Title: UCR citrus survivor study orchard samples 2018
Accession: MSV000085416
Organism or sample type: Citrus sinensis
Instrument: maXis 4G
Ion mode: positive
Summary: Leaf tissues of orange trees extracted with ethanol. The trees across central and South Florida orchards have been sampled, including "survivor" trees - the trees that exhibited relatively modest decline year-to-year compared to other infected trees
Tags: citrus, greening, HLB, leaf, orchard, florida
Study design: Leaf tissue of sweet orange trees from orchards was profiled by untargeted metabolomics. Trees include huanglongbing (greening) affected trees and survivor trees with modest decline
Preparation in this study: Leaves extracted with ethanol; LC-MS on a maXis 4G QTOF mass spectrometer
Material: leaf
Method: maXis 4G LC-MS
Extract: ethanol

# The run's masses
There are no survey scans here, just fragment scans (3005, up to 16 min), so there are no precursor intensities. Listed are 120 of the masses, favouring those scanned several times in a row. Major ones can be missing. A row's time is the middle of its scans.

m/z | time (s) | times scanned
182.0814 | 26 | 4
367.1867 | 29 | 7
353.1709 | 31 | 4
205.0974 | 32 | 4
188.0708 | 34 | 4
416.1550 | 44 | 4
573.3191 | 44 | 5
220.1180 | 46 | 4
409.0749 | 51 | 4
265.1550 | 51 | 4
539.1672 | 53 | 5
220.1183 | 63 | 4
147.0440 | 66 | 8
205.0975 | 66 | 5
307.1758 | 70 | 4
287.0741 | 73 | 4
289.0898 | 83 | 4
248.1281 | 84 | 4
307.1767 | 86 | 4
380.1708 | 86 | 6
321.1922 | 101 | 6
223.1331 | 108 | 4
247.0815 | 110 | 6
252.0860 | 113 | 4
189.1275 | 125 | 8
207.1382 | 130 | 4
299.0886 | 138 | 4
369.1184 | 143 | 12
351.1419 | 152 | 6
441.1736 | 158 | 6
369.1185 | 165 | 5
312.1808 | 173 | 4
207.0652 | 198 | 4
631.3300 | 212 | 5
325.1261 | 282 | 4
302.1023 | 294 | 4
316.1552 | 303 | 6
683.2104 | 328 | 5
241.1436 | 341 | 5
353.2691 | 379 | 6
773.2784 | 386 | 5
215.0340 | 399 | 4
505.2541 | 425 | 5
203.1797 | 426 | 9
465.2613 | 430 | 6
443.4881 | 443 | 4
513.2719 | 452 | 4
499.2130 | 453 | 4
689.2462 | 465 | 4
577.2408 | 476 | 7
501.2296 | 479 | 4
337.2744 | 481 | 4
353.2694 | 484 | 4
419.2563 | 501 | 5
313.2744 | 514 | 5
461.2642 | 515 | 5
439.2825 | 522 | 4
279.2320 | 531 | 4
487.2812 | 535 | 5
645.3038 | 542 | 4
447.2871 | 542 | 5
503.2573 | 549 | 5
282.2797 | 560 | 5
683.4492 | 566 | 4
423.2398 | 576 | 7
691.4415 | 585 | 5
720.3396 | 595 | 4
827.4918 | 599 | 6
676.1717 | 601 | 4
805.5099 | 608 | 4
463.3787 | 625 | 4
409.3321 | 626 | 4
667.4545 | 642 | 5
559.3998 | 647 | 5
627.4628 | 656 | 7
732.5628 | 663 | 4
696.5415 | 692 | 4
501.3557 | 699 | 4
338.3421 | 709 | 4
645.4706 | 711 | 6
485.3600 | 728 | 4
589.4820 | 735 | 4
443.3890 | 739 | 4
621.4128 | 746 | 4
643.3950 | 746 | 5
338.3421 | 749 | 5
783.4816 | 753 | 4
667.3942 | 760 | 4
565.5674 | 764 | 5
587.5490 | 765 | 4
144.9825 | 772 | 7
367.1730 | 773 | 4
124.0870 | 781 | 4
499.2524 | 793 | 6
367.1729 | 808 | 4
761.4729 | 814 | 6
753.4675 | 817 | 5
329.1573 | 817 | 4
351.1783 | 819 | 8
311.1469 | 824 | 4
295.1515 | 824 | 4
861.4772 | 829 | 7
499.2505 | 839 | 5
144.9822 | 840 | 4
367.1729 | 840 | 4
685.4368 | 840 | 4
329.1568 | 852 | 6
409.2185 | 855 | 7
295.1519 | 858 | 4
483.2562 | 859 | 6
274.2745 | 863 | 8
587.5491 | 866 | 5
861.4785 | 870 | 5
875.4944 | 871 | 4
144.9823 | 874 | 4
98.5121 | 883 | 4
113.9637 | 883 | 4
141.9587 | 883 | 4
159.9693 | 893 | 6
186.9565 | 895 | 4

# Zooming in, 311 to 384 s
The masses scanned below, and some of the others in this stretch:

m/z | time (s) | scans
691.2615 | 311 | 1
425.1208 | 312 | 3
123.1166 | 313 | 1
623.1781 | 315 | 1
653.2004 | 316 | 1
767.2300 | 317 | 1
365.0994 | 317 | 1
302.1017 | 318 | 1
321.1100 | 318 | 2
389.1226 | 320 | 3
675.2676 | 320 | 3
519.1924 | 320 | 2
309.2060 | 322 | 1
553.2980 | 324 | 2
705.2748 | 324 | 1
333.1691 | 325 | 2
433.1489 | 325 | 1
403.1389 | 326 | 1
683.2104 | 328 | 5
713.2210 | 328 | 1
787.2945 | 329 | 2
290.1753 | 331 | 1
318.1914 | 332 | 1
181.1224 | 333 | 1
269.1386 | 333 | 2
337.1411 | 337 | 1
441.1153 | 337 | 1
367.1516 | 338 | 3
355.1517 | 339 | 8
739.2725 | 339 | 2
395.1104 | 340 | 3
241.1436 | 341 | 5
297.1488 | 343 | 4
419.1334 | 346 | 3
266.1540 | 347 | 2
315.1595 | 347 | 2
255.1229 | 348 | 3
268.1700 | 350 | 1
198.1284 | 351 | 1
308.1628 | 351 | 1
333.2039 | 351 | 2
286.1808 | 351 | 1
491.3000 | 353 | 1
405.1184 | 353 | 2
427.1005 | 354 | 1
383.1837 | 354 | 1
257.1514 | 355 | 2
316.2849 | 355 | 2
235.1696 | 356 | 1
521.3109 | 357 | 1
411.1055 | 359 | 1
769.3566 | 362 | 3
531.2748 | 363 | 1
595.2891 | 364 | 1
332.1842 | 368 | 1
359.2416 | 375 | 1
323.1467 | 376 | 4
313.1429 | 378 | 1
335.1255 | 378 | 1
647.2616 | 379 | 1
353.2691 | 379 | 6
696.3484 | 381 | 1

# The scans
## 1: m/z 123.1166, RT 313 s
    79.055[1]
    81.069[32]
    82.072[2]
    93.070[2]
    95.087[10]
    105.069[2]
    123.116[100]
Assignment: Ion formula probably C9H15+. This scan alone may not settle the call.
Peaks:
123.116 C9H15+ (precursor)
93.070 C7H9+ (loss of C2H6)
81.069 C6H9+ (loss of C3H6)

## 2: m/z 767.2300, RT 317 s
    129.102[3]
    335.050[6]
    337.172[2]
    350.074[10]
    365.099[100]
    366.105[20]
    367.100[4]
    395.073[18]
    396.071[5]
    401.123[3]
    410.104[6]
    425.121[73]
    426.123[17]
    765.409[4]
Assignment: The ion is C40H40NaO14+.
Ranked candidates for C20H20O7 [2M+Na]+:
Tangeritin, COc1ccc(-c2cc(=O)c3c(OC)c(OC)c(OC)c(OC)c3o2)cc1, p=0.17
not listed, p=0.83
Peaks:
425.121 C21H22NaO8+
395.073 C19H16NaO8+
365.099 C19H18NaO6+

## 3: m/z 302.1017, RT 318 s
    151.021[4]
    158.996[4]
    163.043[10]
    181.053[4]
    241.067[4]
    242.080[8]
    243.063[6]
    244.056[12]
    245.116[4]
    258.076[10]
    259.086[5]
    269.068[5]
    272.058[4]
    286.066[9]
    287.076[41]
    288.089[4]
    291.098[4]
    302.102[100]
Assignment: The ion is C16H16NO5+. This scan alone may not settle the call.

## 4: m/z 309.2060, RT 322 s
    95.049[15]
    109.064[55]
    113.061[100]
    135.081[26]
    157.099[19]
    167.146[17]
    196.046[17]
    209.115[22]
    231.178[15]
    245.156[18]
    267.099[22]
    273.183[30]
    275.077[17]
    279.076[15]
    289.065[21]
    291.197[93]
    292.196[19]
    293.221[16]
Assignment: Ion formula probably C18H29O4+. Much of the strong signal is not assigned to this ion.

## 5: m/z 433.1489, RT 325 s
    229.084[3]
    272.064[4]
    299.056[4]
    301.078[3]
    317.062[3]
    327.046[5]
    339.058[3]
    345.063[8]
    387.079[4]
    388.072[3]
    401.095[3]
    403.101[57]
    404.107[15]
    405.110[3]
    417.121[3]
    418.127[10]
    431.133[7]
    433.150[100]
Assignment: C22H25O9+; most likely C22H24O9 as [M+H]+. No structure assigned. Class: Flavonoids.
Ranked candidates for C22H24O9 [M+H]+:
COc1c(O)ccc2c(C3OC(CO)C(O)C(O)C3O)c3cc(C)cc(O)c3c(O)c12, p=0.20
Agecorynin C, COc1cc(OC)c(-c2cc(=O)c3c(OC)c(OC)c(OC)c(OC)c3o2)cc1OC, p=0.05
not listed, p=0.75
Peaks:
433.150 C22H25O9+ (precursor)
418.127 C21H22O9+•
403.101 C20H19O9+ (loss of C2H6)

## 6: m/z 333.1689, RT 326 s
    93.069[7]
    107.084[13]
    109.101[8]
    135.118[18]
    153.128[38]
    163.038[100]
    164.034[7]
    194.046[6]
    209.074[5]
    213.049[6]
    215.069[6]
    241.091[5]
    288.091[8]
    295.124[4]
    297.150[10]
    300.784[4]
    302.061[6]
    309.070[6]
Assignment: Ion formula probably C19H25O5+.
Ranked candidates for C19H24O5 [M+H]+:
Marmin, CC(=CCOc1ccc2ccc(=O)oc2c1)CCC(O)C(C)(C)O, p=0.20
not listed, p=0.80
Peaks:
215.069 C13H11O3+ (loss of C6H14O2)
163.038 C9H7O3+ (loss of C10H18O2)
153.128 C10H17O+ (loss of C9H8O4)
109.101 C8H13+
93.069 C7H9+

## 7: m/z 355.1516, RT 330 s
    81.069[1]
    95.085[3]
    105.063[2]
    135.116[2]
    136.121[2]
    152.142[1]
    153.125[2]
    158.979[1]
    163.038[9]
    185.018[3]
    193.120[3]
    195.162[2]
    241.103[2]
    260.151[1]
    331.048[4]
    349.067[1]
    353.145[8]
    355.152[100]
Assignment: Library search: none. No formula scored well. Fragments with one fitting formula: 81.069 C6H9+.

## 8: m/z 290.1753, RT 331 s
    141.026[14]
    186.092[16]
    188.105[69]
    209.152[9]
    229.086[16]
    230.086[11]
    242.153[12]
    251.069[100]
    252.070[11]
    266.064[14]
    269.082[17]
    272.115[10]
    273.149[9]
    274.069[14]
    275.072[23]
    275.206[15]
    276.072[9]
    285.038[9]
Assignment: Ion formula probably C17H24NO3+. Much of the strong signal is not assigned to this ion.

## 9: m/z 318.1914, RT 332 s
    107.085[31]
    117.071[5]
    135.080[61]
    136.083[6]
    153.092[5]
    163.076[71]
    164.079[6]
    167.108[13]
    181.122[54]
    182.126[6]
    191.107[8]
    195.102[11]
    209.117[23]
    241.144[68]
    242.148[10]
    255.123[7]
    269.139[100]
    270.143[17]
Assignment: C15H28NO6+; most likely C15H24O6 as [M+NH4]+. No structure assigned.
Peaks:
269.139 C14H21O5+
255.123 C13H19O5+
241.144 C13H21O4+ (loss of C2H7NO2)
209.117 C12H17O3+
191.107 C12H15O2+
181.122 C11H17O2+ (loss of C4H11NO4)
163.076 C10H11O2+
135.080 C9H11O+
107.085 C8H11+

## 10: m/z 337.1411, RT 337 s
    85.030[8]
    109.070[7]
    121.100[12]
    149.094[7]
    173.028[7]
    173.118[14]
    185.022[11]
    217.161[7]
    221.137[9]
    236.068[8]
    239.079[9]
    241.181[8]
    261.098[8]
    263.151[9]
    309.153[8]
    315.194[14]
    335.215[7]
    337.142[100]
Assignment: The ion is C19H22NaO4+. Another ion of the same compound would help confirm this.

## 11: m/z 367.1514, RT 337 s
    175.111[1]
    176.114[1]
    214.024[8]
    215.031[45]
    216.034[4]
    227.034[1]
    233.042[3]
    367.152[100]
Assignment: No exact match. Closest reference: 7-[(2E,5E)-7-hydroxy-3,7-dimethylocta-2,5-dienoxy]chromen-2-one, CC(=CCOc1ccc2ccc(=O)oc2c1)CC=CC(C)(C)O ([M+Na]+ 337.1410), shifted by +30.0106 (+CH2O). Ion C20H24NaO5+, neutral C20H24O5.
Peaks:
367.152 C20H24NaO5+ (precursor)
233.042 C10H10NaO5+ (loss of C10H14)
215.031 C10H8NaO4+ (loss of C10H16O)
214.024 C10H7NaO4+•
175.111 C12H15O+ (loss of C8H9NaO4)

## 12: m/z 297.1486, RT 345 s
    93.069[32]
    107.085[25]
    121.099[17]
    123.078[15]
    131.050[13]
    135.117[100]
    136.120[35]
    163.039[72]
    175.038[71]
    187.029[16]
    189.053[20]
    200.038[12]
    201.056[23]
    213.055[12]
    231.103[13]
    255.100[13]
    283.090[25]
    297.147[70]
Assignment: The ion is C19H21O3+.

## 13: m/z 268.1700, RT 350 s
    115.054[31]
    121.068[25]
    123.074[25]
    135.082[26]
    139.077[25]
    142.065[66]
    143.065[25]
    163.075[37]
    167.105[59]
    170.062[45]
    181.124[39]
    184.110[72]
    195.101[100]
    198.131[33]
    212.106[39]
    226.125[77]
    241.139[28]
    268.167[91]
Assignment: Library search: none. No formula scored well. Losses from the precursor: C4H8 to 212.106. Fragments with one fitting formula: 142.065 C10H8N+, 115.054 C9H7+.

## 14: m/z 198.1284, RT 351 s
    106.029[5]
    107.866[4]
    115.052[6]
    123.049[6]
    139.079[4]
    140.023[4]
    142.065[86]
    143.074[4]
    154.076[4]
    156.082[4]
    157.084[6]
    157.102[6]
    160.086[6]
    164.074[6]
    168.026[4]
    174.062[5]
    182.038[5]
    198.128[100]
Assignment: The ion is C14H16N+. May be an in-source fragment.
Peaks:
198.128 C14H16N+ (precursor)
157.102 C12H13+ (loss of C2H3N)
142.065 C10H8N+ (loss of C4H8)

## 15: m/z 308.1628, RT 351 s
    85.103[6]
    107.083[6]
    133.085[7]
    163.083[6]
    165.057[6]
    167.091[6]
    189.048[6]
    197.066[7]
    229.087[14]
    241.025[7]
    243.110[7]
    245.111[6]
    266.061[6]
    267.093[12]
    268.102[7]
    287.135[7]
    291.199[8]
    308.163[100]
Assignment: The ion is C18H23NNaO2+. Another ion of the same compound would help confirm this.

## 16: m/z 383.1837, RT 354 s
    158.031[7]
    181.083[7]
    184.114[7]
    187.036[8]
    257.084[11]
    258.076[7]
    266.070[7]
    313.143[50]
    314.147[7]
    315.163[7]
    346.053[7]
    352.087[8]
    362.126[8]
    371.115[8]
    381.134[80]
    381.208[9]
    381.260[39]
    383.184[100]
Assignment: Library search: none. No formula scored well.

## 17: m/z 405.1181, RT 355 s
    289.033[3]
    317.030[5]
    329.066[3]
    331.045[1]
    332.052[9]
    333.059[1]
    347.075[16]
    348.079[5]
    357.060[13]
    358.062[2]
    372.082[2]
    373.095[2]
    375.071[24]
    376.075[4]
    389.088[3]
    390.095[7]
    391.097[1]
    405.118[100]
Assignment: The ion is C20H21O9+. Class: Flavonoids.
Peaks:
405.118 C20H21O9+ (precursor)
390.095 C19H18O9+•
389.088 C19H17O9+ (loss of CH4)
375.071 C18H15O9+ (loss of C2H6)
357.060 C18H13O8+
347.075 C17H15O8+ (loss of C3H6O)
332.052 C16H12O8+•
331.045 C16H11O8+ (loss of C4H10O)
329.066 C17H13O7+ (loss of C3H8O2)
317.030 C15H9O8+ (loss of C5H12O)
289.033 C14H9O7+ (loss of C6H12O2)

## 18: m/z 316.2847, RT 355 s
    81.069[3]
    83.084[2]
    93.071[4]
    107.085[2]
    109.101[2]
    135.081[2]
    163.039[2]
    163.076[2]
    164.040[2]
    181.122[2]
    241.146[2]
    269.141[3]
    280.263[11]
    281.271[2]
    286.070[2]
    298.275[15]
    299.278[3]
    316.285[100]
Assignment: The ion is C18H38NO3+.
Peaks:
316.285 C18H38NO3+ (precursor)
298.275 C18H36NO2+ (loss of H2O)
280.263 C18H34NO+ (loss of 2 H2O)
135.081 C9H11O+
109.101 C8H13+
107.085 C8H11+
81.069 C6H9+

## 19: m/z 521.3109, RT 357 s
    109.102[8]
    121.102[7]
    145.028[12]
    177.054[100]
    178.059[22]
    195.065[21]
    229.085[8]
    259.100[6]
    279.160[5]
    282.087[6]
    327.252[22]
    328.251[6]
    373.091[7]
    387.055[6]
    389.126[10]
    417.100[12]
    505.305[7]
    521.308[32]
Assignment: Ion formula probably C29H45O8+.
Peaks:
521.308 C29H45O8+ (precursor)
327.252 C19H35O4+ (loss of C10H10O4)
229.085 C14H13O3+
195.065 C10H11O4+
177.054 C10H9O3+
145.028 C9H5O2+
121.102 C9H13+

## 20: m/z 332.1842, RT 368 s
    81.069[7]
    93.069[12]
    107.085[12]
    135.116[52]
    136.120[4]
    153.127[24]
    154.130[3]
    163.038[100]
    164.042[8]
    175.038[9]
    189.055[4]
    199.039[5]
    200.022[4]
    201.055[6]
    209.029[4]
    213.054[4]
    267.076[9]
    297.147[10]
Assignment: C19H26NO4+; most likely C19H22O4 as [M+NH4]+. No structure assigned.
Ranked candidates for C19H22O4 [M+NH4]+:
CC(=CCOc1ccc2ccc(=O)oc2c1)CCC1OC1(C)C, p=0.10
C=C(C)C(O)CCC(C)=CCOc1ccc2ccc(=O)oc2c1, p=0.03
not listed, p=0.87
Peaks:
297.147 C19H21O3+ (loss of H2O + NH3)
201.055 C12H9O3+ (loss of C7H17NO)
175.038 C10H7O3+ (loss of C9H19NO)
163.038 C9H7O3+ (loss of C10H19NO)
153.127 C10H17O+ (loss of C9H9NO3)
135.116 C10H15+ (loss of C9H11NO4)
107.085 C8H11+
93.069 C7H9+
81.069 C6H9+

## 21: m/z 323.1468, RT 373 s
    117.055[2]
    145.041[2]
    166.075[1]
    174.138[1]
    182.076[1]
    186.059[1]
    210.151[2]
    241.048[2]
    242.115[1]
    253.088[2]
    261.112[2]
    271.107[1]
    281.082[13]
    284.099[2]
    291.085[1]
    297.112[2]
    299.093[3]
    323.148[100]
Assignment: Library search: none. No formula scored well. Fragments with one fitting formula: 117.055 C5H9O3+.

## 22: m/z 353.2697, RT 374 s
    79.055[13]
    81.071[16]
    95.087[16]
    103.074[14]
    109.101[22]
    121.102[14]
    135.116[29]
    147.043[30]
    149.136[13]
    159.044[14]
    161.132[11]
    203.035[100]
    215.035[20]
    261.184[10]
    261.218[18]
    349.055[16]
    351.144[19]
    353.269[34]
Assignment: The ion is C21H37O4+. This scan alone may not settle the call. Much of the strong signal is not assigned to this ion.

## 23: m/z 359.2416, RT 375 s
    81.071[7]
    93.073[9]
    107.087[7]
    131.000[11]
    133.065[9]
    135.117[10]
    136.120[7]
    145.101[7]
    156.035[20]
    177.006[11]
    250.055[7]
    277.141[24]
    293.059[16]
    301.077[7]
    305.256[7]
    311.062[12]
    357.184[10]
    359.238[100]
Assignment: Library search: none. No formula scored well. Fragments with one fitting formula: 145.101 C11H13+, 135.117 C10H15+.

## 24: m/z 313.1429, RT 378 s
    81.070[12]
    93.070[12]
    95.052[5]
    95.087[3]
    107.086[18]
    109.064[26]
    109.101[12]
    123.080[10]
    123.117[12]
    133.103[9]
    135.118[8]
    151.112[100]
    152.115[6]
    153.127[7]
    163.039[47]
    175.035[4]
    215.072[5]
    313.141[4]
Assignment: The ion is C19H21O4+. Class: Coumarins and derivatives.
Peaks:
313.141 C19H21O4+ (precursor)
163.039 C9H7O3+ (loss of C10H14O)
151.112 C10H15O+ (loss of C9H6O3)
135.118 C10H15+ (loss of C9H6O4)
123.117 C9H15+ (loss of C10H6O4)
123.080 C8H11O+ (loss of C11H10O3)
109.101 C8H13+
109.064 C7H9O+
107.086 C8H11+
93.070 C7H9+
81.070 C6H9+

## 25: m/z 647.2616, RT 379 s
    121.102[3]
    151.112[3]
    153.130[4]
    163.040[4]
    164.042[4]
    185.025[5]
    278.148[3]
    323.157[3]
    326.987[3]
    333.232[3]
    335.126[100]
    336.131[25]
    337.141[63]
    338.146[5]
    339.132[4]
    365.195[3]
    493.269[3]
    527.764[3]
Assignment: The ion is C38H40NaO8+. Another ion of the same compound would help confirm this.
Peaks:
337.141 C19H22NaO4+
335.126 C19H20NaO4+

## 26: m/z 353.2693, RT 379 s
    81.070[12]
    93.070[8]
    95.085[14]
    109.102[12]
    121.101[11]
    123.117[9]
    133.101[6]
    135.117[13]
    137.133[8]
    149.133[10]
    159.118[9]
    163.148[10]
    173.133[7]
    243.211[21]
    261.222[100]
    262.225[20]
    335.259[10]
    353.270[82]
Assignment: The ion is C21H37O4+.

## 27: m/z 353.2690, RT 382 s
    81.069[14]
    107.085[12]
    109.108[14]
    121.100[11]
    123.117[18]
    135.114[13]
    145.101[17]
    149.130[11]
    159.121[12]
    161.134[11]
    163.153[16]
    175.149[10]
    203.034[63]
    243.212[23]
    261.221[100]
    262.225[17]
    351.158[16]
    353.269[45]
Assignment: The ion is C21H37O4+.

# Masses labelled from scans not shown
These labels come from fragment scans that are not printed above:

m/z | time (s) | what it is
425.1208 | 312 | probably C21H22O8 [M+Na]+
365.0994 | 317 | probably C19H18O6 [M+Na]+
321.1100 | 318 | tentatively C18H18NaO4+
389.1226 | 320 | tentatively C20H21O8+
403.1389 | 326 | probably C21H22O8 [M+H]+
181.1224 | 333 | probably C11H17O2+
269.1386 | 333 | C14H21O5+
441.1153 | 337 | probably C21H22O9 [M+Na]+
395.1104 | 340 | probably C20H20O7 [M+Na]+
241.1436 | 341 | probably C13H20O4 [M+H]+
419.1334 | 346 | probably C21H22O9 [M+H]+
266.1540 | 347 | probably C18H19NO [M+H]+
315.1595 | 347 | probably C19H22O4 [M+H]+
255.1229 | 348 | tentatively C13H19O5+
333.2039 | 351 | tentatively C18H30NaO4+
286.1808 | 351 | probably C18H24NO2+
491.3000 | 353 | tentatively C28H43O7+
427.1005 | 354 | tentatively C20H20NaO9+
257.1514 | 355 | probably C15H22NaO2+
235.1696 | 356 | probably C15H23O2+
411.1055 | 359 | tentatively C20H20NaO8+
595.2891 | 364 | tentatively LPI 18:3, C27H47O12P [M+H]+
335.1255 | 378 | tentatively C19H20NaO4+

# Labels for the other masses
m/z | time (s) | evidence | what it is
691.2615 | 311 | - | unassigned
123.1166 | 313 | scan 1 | tentatively C9H15+
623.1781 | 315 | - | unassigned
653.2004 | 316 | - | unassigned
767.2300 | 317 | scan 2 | C40H40NaO14+
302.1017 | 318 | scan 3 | probably C16H16NO5+
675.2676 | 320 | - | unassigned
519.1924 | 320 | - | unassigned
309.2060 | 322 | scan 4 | tentatively C18H29O4+ (the spectrum may be mixed)
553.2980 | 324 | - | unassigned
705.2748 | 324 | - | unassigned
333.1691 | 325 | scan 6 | tentatively C19H25O5+
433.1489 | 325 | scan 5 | probably C22H24O9 [M+H]+
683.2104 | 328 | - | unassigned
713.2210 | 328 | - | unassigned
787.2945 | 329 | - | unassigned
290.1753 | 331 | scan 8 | tentatively C17H24NO3+ (the spectrum may be mixed)
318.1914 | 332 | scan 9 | probably C15H24O6 [M+NH4]+
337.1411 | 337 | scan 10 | probably C19H22NaO4+
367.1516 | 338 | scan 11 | probably C20H24O5 [M+Na]+
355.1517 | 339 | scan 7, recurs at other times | unassigned (perhaps background, or a peak's tail)
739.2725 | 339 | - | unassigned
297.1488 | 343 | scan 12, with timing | probably [M+H-H2O]+ of the molecule that gives 315.1595 (C19H22O4)
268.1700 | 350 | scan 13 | unassigned
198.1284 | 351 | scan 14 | probably C14H16N+
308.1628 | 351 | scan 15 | probably C18H23NNaO2+
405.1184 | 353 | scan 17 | C20H21O9+
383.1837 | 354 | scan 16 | unassigned
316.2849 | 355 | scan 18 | C18H38NO3+
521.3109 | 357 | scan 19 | tentatively C29H45O8+
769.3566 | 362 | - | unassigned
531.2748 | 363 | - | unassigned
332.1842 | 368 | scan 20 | probably C19H22O4 [M+NH4]+
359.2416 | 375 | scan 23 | unassigned
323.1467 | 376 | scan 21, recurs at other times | unassigned (perhaps background, or a peak's tail)
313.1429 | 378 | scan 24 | C19H21O4+
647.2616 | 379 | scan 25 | probably C38H40NaO8+
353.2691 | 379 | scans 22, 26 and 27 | probably C21H37O4+ (the spectrum may be mixed)
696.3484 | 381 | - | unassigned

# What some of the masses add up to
- At 347 s, 2 masses probably come from one molecule, C19H22O4: 315.1595 [M+H]+ and 297.1488 [M+H-H2O]+.